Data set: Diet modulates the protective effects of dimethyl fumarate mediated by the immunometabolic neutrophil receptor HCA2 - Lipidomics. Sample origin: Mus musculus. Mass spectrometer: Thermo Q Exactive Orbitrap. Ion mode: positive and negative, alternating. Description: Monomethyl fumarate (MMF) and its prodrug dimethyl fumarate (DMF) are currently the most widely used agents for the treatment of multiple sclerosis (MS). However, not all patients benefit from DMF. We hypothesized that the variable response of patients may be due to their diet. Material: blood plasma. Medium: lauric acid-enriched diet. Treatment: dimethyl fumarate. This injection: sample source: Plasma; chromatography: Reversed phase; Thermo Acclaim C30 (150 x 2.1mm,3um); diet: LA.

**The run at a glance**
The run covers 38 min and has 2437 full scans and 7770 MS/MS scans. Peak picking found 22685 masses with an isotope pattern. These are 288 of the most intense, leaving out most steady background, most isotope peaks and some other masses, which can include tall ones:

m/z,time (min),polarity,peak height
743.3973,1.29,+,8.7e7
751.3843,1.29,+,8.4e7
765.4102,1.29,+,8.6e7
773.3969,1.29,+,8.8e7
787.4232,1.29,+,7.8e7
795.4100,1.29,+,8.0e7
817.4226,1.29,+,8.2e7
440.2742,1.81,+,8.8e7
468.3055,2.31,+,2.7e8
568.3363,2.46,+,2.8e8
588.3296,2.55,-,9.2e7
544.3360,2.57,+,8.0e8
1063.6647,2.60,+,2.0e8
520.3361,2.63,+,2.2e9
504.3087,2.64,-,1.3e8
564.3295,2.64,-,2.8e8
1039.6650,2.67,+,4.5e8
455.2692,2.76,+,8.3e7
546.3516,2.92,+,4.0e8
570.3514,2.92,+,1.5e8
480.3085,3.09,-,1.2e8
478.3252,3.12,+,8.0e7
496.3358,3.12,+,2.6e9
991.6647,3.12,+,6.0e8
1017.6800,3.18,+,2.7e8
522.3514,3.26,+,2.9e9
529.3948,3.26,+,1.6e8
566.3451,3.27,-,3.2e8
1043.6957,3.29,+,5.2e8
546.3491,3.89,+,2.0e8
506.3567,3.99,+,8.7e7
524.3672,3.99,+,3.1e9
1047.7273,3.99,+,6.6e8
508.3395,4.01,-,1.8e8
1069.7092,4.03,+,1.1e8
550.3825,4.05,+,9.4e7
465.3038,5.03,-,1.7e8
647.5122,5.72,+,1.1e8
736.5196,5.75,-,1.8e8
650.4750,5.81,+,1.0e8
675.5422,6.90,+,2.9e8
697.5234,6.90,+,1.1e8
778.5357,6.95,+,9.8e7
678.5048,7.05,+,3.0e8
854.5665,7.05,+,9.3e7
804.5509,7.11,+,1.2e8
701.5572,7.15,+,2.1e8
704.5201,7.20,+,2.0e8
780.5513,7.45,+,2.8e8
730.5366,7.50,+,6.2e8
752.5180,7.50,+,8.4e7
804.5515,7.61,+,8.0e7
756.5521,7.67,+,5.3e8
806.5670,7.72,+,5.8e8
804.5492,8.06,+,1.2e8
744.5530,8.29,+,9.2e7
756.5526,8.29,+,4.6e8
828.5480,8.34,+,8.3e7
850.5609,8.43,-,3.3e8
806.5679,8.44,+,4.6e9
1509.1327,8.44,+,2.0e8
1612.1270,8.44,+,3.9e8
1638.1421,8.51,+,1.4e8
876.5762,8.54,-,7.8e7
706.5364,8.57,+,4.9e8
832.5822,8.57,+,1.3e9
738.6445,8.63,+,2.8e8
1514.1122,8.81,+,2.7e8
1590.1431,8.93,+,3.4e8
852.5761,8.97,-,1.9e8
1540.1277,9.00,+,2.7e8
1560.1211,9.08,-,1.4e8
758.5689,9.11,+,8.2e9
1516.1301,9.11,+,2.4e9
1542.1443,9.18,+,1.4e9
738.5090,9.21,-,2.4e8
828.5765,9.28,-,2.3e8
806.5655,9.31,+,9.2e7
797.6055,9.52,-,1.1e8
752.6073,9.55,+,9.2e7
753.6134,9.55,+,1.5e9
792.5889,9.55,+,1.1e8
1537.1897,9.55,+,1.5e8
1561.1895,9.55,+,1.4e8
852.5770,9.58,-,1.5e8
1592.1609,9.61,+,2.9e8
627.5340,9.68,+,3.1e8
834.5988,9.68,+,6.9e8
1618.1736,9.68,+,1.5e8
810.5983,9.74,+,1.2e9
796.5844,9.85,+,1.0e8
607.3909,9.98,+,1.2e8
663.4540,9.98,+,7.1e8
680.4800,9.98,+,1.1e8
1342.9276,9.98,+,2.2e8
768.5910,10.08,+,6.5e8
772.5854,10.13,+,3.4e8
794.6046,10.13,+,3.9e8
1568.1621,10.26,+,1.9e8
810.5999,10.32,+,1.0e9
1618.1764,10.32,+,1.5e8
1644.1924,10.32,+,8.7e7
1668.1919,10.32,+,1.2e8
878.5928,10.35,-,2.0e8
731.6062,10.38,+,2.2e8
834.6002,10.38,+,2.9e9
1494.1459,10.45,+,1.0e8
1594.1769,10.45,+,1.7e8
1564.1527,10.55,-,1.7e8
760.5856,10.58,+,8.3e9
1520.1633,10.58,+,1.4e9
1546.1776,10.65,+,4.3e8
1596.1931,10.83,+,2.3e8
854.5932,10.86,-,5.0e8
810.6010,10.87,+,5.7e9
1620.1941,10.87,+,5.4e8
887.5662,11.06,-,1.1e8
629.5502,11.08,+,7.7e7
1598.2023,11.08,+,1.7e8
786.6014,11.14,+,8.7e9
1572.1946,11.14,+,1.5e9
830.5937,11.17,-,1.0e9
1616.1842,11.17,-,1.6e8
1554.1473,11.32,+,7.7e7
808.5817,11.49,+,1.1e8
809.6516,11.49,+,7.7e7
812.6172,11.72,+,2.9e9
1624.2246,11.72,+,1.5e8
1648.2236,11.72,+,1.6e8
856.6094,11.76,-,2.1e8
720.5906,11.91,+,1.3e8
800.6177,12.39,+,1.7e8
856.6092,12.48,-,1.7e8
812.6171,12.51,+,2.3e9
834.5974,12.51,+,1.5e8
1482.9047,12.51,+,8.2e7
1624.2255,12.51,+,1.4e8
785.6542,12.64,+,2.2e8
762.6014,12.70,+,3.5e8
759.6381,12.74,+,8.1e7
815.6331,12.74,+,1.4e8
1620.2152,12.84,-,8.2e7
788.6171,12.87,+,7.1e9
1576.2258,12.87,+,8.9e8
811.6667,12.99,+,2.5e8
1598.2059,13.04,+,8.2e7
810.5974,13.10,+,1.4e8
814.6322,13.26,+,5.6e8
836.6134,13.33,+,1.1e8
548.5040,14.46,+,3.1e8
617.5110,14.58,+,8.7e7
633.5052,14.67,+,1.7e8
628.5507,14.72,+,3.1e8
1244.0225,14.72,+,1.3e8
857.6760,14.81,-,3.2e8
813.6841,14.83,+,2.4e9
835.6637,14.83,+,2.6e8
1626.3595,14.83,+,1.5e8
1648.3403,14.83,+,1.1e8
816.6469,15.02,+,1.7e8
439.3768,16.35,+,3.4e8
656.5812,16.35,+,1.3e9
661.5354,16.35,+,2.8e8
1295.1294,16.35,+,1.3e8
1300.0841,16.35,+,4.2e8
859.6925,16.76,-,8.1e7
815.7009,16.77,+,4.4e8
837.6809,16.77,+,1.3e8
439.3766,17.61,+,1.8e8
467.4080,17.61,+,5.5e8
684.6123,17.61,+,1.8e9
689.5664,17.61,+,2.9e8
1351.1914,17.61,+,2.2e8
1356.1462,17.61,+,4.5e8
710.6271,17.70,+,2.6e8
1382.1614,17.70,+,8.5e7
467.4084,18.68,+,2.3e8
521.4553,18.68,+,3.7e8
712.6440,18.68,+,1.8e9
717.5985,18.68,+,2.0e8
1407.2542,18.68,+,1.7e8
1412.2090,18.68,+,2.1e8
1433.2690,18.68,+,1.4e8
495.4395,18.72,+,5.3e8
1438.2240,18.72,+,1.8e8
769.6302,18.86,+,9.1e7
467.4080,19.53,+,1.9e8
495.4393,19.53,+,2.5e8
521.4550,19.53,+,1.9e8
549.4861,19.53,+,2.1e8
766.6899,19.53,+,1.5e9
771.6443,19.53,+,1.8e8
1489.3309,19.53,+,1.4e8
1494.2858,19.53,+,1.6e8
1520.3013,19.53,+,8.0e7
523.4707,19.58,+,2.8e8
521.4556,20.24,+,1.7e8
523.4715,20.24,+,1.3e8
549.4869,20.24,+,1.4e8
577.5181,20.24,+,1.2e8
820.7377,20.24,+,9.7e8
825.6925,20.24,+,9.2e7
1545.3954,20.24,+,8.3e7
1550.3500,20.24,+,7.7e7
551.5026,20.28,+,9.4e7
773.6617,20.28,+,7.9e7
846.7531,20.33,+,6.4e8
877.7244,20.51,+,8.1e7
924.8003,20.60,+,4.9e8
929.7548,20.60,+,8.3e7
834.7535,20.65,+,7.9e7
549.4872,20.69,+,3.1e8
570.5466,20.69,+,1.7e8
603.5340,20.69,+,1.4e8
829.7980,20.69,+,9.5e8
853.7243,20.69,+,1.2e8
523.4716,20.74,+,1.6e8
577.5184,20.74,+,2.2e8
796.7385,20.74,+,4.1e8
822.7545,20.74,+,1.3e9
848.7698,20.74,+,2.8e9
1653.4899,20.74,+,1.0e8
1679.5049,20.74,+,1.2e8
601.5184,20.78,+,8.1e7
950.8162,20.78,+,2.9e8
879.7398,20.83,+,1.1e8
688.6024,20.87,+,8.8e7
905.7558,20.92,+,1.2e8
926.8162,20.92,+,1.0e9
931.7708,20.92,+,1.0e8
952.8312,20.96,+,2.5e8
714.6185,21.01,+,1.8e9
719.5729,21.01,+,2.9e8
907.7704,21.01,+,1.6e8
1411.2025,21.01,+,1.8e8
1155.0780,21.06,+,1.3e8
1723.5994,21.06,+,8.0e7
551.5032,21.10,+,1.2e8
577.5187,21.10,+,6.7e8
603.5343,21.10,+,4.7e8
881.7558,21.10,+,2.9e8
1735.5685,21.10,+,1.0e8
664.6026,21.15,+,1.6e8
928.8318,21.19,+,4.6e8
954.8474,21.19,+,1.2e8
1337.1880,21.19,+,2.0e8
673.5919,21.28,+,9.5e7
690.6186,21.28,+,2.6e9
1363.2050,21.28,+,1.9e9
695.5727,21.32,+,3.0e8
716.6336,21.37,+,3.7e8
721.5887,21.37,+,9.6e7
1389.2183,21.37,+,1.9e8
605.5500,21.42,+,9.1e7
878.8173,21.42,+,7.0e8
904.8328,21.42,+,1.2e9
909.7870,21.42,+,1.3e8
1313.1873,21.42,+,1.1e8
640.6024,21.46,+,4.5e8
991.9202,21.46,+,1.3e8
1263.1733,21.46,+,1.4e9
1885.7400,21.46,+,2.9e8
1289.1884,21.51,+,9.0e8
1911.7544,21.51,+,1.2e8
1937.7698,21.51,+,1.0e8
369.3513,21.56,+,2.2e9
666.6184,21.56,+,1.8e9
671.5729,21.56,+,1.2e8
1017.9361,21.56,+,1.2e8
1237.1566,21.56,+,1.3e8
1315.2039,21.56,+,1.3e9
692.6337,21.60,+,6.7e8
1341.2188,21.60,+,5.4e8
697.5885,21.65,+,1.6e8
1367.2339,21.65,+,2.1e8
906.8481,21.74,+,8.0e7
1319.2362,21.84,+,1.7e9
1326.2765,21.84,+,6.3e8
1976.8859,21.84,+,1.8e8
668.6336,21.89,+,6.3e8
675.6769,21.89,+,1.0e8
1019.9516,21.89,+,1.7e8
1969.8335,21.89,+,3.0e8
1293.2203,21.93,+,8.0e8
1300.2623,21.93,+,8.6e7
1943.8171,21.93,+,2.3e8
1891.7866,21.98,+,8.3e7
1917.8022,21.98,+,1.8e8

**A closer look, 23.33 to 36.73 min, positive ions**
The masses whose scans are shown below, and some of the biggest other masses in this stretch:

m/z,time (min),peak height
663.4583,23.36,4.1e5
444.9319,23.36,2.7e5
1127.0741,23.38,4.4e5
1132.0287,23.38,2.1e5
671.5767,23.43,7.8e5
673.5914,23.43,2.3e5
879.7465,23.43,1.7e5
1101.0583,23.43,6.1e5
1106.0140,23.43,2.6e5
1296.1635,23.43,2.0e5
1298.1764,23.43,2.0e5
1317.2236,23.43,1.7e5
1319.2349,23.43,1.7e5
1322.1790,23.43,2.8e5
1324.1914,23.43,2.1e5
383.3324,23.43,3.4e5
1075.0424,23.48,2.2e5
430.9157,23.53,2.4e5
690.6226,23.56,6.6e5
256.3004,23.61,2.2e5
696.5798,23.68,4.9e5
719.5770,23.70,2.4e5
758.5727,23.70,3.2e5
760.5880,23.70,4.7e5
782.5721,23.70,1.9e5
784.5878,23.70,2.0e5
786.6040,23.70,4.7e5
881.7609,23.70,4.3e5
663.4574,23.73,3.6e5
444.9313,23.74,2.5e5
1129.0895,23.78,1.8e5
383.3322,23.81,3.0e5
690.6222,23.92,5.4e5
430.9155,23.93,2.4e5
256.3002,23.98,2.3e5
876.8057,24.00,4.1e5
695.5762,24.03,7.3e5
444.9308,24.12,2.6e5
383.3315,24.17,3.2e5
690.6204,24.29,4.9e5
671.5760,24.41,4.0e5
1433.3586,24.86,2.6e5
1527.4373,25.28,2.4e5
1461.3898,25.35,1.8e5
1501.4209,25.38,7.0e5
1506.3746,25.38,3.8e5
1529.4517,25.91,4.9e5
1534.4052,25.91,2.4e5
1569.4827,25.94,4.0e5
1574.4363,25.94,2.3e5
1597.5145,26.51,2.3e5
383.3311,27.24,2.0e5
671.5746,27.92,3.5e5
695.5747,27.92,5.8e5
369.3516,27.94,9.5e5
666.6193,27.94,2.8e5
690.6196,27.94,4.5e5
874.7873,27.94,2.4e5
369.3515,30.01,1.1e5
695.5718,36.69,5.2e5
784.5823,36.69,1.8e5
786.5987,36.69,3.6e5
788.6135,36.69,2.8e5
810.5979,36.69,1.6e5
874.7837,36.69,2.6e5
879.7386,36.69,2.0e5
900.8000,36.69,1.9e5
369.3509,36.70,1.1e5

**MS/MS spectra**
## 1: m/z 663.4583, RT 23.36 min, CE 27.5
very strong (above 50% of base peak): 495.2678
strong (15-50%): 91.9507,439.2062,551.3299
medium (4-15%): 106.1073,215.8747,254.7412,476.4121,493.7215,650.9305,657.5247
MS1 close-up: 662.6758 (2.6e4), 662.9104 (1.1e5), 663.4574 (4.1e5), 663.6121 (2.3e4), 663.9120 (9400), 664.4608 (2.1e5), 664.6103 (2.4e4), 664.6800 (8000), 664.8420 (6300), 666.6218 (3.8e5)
[M+H]+ of C42H63O4P; probably Tris(2,4-di-tert-butylphenyl)phosphate, CC(C)(C)c1ccc(OP(=O)(Oc2ccc(C(C)(C)C)cc2C(C)(C)C)Oc2ccc(C(C)(C)C)cc2C(C)(C)C)c(C(C)(C)C)c1 or a near isomer.
Peak formulas, by exact mass:
551.3299 C34H48O4P+ (C8H16 lost)
495.2678 C30H40O4P+ (C12H24 lost)
439.2062 C26H32O4P+
Chance of each structure for C42H63O4P [M+H]+:
0.37 Tris(2,4-di-tert-butylphenyl)phosphate, CC(C)(C)c1ccc(OP(=O)(Oc2ccc(C(C)(C)C)cc2C(C)(C)C)Oc2ccc(C(C)(C)C)cc2C(C)(C)C)c(C(C)(C)C)c1
0.04 tris(3,5-ditert-butylphenyl) phosphate, CC(C)(C)c1cc(OP(=O)(Oc2cc(C(C)(C)C)cc(C(C)(C)C)c2)Oc2cc(C(C)(C)C)cc(C(C)(C)C)c2)cc(C(C)(C)C)c1
0.59 not listed

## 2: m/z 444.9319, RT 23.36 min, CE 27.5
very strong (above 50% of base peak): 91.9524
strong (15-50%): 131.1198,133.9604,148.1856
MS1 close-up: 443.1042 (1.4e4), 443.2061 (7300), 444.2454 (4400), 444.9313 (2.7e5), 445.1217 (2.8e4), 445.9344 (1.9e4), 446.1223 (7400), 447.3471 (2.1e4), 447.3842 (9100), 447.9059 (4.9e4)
Reads as inorganic or metal-containing ion. This scan alone may not settle the call.

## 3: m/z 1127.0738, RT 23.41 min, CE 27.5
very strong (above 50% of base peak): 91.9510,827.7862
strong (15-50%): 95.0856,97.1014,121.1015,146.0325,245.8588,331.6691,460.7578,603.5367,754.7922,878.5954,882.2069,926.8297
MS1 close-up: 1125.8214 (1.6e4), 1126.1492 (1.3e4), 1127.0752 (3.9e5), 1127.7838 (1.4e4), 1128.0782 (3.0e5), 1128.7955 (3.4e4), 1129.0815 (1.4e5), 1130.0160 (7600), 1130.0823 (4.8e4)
Ion formula C73H140NO6+; adduct and structure open. This scan alone may not settle the call. Much of the strong signal is not assigned to this ion.

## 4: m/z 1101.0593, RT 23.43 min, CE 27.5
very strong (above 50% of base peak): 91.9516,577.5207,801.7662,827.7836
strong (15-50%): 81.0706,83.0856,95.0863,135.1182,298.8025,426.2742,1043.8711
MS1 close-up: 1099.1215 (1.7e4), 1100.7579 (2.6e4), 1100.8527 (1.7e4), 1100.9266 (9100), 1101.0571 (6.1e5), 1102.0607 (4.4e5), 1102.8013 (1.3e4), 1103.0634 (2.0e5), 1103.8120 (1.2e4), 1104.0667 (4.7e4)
Ion formula C71H138NO6+; adduct and structure open.
Peak formulas, by exact mass:
827.7836 C55H103O4+
801.7662 C53H101O4+
135.1182 C10H15+
95.0863 C7H11+
83.0856 C6H11+
81.0706 C6H9+

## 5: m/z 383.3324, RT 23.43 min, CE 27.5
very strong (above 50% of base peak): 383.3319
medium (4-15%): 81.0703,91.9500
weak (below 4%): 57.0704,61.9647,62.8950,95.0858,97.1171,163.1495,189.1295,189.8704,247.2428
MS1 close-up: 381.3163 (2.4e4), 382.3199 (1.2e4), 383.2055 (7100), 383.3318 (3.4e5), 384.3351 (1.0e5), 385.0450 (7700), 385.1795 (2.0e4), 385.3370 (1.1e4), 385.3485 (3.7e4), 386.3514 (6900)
Ion formula probably C27H43O+. This scan alone may not settle the call.
Peak formulas, by exact mass:
383.3319 precursor
247.2428 C18H31+ (C9H12O lost)
189.1295 C13H17O+ (C14H26 lost)
163.1495 C12H19+
95.0858 C7H11+
81.0703 C6H9+
57.0704 C4H9+
Chance of each structure:
0.14 3,5-cholestadien-7-one, CC(C)CCCC(C)C1CCC2C3C(=O)C=C4C=CCCC4(C)C3CCC12C as [M+H]+
0.05 CC(C)CCCC(C)C1CCC2C3C(C=O)=C4C=CCCC4(C)C3CCC12C as [M+H]+
0.05 7-Oxocholesterol, CC(C)CCCC(C)C1CCC2C3C(=O)C=C4CC(O)CCC4(C)C3CCC12C as [M+H-H2O]+
0.76 not listed

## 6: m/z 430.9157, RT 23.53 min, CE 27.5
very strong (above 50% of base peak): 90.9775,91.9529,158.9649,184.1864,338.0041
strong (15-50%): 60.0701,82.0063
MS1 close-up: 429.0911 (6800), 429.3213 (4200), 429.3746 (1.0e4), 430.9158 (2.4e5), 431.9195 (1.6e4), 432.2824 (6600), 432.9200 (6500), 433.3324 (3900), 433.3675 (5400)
Reads as salt cluster ion. This scan alone may not settle the call.

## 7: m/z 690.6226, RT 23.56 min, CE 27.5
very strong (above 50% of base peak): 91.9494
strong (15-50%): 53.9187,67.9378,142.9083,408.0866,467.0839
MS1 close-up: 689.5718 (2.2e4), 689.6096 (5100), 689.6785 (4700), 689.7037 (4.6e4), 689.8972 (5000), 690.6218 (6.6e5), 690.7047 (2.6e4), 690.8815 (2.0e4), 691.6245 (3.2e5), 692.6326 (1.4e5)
Reads as inorganic or metal-containing ion.

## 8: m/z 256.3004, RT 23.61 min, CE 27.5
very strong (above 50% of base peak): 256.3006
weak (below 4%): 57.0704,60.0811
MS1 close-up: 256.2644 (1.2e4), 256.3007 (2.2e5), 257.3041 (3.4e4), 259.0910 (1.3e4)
[M]+ of C17H38N; probably Trimethyltetradecylammonium, CCCCCCCCCCCCCC[N+](C)(C)C or a near isomer.
Peak formulas, by exact mass:
256.3006 precursor
60.0811 C3H10N+ (C14H28 lost)
57.0704 C4H9+ (C13H29N lost)
Chance of each structure for C17H38N [M]+:
0.47 Trimethyltetradecylammonium, CCCCCCCCCCCCCC[N+](C)(C)C
0.53 not listed

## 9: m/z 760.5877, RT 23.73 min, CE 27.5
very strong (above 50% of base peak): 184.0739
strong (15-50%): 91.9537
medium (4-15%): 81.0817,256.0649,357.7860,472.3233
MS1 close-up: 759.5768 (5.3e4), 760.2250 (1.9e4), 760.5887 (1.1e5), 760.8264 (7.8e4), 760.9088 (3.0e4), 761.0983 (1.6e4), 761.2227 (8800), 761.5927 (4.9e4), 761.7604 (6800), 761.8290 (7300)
C42H83NO8P+; most likely C42H82NO8P as [M+H]+. No structure assigned. The spectrum may be mixed.
Peak formulas, by exact mass:
472.3233 C25H47NO5P+
184.0739 C5H15NO4P+

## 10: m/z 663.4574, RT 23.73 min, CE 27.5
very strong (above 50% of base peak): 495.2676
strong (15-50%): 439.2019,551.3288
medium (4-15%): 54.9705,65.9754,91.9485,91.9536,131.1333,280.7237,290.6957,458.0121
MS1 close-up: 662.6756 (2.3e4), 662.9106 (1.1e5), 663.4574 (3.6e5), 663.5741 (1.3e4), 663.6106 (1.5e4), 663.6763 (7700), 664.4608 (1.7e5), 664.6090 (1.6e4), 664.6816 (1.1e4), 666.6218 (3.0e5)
Tentatively Tris(2,4-di-tert-butylphenyl)phosphate, CC(C)(C)c1ccc(OP(=O)(Oc2ccc(C(C)(C)C)cc2C(C)(C)C)Oc2ccc(C(C)(C)C)cc2C(C)(C)C)c(C(C)(C)C)c1 (C42H63O4P, [M+H]+). This scan alone may not settle the call.
Peak formulas, by exact mass:
551.3288 C34H48O4P+ (C8H16 lost)
495.2676 C30H40O4P+ (C12H24 lost)
439.2019 C26H32O4P+
Chance of each structure for C42H63O4P [M+H]+:
0.64 Tris(2,4-di-tert-butylphenyl)phosphate, CC(C)(C)c1ccc(OP(=O)(Oc2ccc(C(C)(C)C)cc2C(C)(C)C)Oc2ccc(C(C)(C)C)cc2C(C)(C)C)c(C(C)(C)C)c1
0.06 tris(3,5-ditert-butylphenyl) phosphate, CC(C)(C)c1cc(OP(=O)(Oc2cc(C(C)(C)C)cc(C(C)(C)C)c2)Oc2cc(C(C)(C)C)cc(C(C)(C)C)c2)cc(C(C)(C)C)c1
0.30 not listed

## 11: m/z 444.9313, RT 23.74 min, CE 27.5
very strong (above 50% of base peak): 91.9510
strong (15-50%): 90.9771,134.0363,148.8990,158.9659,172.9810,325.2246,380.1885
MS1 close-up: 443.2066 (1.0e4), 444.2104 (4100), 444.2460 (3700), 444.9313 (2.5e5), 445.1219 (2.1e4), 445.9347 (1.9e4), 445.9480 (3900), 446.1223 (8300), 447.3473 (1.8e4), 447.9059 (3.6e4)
Reads as inorganic or metal-containing ion.

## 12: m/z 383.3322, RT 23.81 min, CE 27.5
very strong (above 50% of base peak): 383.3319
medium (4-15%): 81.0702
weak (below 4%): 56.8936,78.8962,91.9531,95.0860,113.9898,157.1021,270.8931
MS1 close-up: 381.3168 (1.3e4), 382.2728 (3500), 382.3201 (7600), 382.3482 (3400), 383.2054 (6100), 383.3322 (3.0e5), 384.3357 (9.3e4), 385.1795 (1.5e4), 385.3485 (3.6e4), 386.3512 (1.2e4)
Ion formula probably C27H43O+. This scan alone may not settle the call.
Peak formulas, by exact mass:
383.3319 precursor
157.1021 C12H13+
95.0860 C7H11+
81.0702 C6H9+
Chance of each structure for C27H42O [M+H]+:
0.22 3,5-cholestadien-7-one, CC(C)CCCC(C)C1CCC2C3C(=O)C=C4C=CCCC4(C)C3CCC12C
0.05 CC(C)CCCC(C)C1CCC2C3=CC=C4CC(=O)CCC4(C)C3CCC21C
0.05 CC(C)CCCC(C)C1CCC2C3C(C=O)=C4C=CCCC4(C)C3CCC12C
0.03 CC(C)CCCC(C)C1CCC2C3CC(=O)C4=CC=CCC4(C)C3CCC12C
0.65 not listed

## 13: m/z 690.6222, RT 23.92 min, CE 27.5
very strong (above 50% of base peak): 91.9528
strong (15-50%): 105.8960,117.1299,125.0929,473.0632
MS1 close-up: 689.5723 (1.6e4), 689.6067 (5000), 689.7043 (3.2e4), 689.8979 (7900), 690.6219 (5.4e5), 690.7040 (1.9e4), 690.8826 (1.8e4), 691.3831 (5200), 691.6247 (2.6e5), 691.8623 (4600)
Ion formula C47H80NO2+; adduct and structure open. This scan alone may not settle the call. Much of the strong signal is not assigned to this ion.

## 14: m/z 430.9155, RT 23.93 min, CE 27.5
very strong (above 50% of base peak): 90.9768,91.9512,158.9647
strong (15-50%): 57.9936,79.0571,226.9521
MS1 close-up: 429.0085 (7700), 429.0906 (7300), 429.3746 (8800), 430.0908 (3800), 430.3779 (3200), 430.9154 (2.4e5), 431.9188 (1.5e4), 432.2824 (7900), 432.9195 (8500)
Reads as salt cluster ion.

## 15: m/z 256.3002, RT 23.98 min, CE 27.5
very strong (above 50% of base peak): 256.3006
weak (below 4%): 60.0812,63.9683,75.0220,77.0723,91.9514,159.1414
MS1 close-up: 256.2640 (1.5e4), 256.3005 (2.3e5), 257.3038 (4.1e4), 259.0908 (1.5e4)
Ion formula probably C17H38N+.

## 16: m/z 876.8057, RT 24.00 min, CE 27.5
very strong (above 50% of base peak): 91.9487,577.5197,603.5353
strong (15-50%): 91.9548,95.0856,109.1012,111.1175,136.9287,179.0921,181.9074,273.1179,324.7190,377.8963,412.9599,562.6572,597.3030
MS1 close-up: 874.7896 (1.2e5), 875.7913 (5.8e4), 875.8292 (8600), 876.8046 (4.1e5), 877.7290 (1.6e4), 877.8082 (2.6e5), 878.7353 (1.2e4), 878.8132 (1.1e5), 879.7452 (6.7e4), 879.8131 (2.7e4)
Ion formula probably C55H106NO6+.

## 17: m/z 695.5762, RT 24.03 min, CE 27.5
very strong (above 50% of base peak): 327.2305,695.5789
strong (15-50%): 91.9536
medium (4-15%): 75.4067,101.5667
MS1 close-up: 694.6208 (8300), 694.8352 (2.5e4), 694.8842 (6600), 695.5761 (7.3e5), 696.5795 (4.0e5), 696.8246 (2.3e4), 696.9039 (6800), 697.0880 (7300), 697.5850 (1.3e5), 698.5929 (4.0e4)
Likely the lipid CE 20:4 (C47H76O2, [M+Na]+). Another ion of the same compound would help confirm this.

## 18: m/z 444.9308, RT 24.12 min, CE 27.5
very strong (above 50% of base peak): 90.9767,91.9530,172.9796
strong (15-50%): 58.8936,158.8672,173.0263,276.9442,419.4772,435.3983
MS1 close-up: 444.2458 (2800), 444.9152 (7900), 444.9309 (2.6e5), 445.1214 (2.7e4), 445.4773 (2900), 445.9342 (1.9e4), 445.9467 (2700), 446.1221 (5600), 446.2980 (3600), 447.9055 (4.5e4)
Reads as inorganic or metal-containing ion.

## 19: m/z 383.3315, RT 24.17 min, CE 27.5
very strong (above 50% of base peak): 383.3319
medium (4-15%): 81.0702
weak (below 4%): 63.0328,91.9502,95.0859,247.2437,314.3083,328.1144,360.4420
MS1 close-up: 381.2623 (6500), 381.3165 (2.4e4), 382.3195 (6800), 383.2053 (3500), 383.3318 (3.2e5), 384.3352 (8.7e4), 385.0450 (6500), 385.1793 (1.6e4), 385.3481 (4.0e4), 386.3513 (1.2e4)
Ion formula probably C27H43O+.
Peak formulas, by exact mass:
383.3319 precursor
247.2437 C18H31+ (C9H12O lost)
95.0859 C7H11+
81.0702 C6H9+
Chance of each structure for C27H42O [M+H]+:
0.39 3,5-cholestadien-7-one, CC(C)CCCC(C)C1CCC2C3C(=O)C=C4C=CCCC4(C)C3CCC12C
0.07 CC(C)CCCC(C)C1CCC2C3C(C=O)=C4C=CCCC4(C)C3CCC12C
0.54 not listed

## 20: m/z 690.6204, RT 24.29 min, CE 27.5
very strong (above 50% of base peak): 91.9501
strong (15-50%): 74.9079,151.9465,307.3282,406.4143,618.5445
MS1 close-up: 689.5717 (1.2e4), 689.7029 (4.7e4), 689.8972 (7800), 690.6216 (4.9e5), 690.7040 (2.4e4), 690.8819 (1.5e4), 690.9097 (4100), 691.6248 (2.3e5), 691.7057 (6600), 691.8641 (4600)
Reads as inorganic or metal-containing ion.

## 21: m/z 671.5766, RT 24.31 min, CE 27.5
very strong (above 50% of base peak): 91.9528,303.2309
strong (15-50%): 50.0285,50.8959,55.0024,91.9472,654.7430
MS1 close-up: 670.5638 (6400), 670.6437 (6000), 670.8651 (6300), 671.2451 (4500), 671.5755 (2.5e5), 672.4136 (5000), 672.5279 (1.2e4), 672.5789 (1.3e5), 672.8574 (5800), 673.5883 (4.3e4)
Reads as inorganic or metal-containing ion.

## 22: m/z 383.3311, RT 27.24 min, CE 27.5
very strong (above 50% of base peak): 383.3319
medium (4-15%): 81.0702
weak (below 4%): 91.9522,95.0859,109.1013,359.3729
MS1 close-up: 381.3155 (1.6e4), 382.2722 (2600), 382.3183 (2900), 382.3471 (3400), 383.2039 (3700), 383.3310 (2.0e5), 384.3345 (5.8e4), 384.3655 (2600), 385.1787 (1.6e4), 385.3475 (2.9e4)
Ion formula probably C27H43O+. Class: Steroids and steroid derivatives.
Peak formulas, by exact mass:
383.3319 precursor
109.1013 C8H13+
95.0859 C7H11+
81.0702 C6H9+
Chance of each structure:
0.35 3,5-cholestadien-7-one, CC(C)CCCC(C)C1CCC2C3C(=O)C=C4C=CCCC4(C)C3CCC12C as [M+H]+
0.13 CC(C)CCCC(C)C1CCC2C3C(C=O)=C4C=CCCC4(C)C3CCC12C as [M+H]+
0.08 7-Oxocholesterol, CC(C)CCCC(C)C1CCC2C3C(=O)C=C4CC(O)CCC4(C)C3CCC12C as [M+H-H2O]+
0.44 not listed

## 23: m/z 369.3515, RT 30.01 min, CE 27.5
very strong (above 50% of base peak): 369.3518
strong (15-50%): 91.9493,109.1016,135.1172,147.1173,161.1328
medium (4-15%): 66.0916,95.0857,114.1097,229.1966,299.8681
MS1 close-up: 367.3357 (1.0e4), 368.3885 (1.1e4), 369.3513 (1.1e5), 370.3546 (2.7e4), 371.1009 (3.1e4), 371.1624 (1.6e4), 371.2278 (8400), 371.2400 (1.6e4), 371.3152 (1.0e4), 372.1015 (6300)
Ion formula C27H45+; adduct and structure open. This scan alone may not settle the call.
Peak formulas, by exact mass:
369.3518 precursor
229.1966 C17H25+ (C10H20 lost)
161.1328 C12H17+
147.1173 C11H15+
135.1172 C10H15+
109.1016 C8H13+
95.0857 C7H11+

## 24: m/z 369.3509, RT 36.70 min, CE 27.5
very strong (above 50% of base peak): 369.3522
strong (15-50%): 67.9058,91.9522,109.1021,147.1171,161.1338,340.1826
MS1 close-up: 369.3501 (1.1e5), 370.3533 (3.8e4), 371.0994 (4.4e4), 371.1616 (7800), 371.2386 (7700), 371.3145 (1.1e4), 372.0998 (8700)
Ion formula probably C27H45+. This spectrum alone may not be enough to confirm it.
Peak formulas, by exact mass:
369.3522 precursor
161.1338 C12H17+
147.1171 C11H15+
109.1021 C8H13+

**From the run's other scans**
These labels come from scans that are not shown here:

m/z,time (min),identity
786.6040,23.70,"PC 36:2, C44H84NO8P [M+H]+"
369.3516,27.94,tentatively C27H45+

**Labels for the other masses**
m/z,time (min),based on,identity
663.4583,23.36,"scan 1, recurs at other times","likely Tris(2,4-di-tert-butylphenyl)phosphate or an isomer, C42H63O4P [M+H]+, usually a lab contaminant (perhaps background, or a peak's tail)"
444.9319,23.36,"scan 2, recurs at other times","probably an inorganic or metal-containing ion (perhaps background, or a peak's tail)"
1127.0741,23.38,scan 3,probably C73H140NO6+ (the spectrum may be mixed)
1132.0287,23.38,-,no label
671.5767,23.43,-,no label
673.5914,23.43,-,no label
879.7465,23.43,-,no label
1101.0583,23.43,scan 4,C71H138NO6+
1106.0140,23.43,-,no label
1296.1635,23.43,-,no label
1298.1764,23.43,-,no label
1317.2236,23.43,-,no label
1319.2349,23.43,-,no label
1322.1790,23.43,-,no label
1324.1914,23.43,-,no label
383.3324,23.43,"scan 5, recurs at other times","tentatively C27H43O+ (perhaps background, or a peak's tail)"
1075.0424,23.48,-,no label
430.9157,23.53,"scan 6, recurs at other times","probably a salt cluster ion (perhaps background, or a peak's tail)"
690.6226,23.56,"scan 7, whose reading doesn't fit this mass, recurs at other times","no label (perhaps background, or a peak's tail)"
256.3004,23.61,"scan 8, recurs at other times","likely Trimethyltetradecylammonium or an isomer, C17H38N [M]+, usually a lab contaminant (perhaps background, or a peak's tail)"
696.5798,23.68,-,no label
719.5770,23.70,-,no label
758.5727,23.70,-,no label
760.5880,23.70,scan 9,probably C42H82NO8P [M+H]+ (the spectrum may be mixed)
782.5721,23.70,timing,probably [M+Na]+ of the molecule that gives 760.5880 (C42H82NO8P)
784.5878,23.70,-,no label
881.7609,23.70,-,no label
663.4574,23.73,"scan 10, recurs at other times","tentatively Tris(2,4-di-tert-butylphenyl)phosphate, C42H63O4P [M+H]+, usually a lab contaminant (perhaps background, or a peak's tail)"
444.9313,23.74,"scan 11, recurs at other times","probably an inorganic or metal-containing ion (perhaps background, or a peak's tail)"
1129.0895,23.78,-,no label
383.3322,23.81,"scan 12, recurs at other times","tentatively C27H43O+ (perhaps background, or a peak's tail)"
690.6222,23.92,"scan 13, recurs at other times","probably C47H80NO2+ (the spectrum may be mixed) (perhaps background, or a peak's tail)"
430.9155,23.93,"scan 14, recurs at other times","probably a salt cluster ion (perhaps background, or a peak's tail)"
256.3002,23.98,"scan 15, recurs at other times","tentatively C17H38N+ (perhaps background, or a peak's tail)"
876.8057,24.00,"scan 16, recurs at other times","tentatively C55H106NO6+ (perhaps background, or a peak's tail)"
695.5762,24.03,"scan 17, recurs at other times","likely CE 20:4, C47H76O2 [M+Na]+ (perhaps background, or a peak's tail)"
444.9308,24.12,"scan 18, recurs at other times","probably an inorganic or metal-containing ion (perhaps background, or a peak's tail)"
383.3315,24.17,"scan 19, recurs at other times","tentatively C27H43O+ (perhaps background, or a peak's tail)"
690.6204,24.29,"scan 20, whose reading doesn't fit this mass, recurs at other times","no label (perhaps background, or a peak's tail)"
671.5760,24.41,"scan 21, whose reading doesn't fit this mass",no label
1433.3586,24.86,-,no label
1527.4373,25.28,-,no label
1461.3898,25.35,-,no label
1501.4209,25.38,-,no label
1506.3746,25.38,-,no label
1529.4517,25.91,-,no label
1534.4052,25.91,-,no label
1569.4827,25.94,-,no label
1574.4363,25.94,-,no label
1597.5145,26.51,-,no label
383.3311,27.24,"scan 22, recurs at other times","tentatively C27H43O+ (perhaps background, or a peak's tail)"
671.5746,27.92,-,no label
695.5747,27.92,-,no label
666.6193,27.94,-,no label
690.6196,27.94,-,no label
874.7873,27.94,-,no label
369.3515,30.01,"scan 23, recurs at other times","probably C27H45+ (perhaps background, or a peak's tail)"
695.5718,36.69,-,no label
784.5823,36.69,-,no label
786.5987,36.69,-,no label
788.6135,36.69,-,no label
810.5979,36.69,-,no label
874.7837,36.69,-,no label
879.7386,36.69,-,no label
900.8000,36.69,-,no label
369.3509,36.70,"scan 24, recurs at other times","tentatively C27H45+ (perhaps background, or a peak's tail)"

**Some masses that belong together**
- At 23.70 min, 2 masses probably come from one molecule, C42H82NO8P: 760.5880 [M+H]+ and 782.5721 [M+Na]+.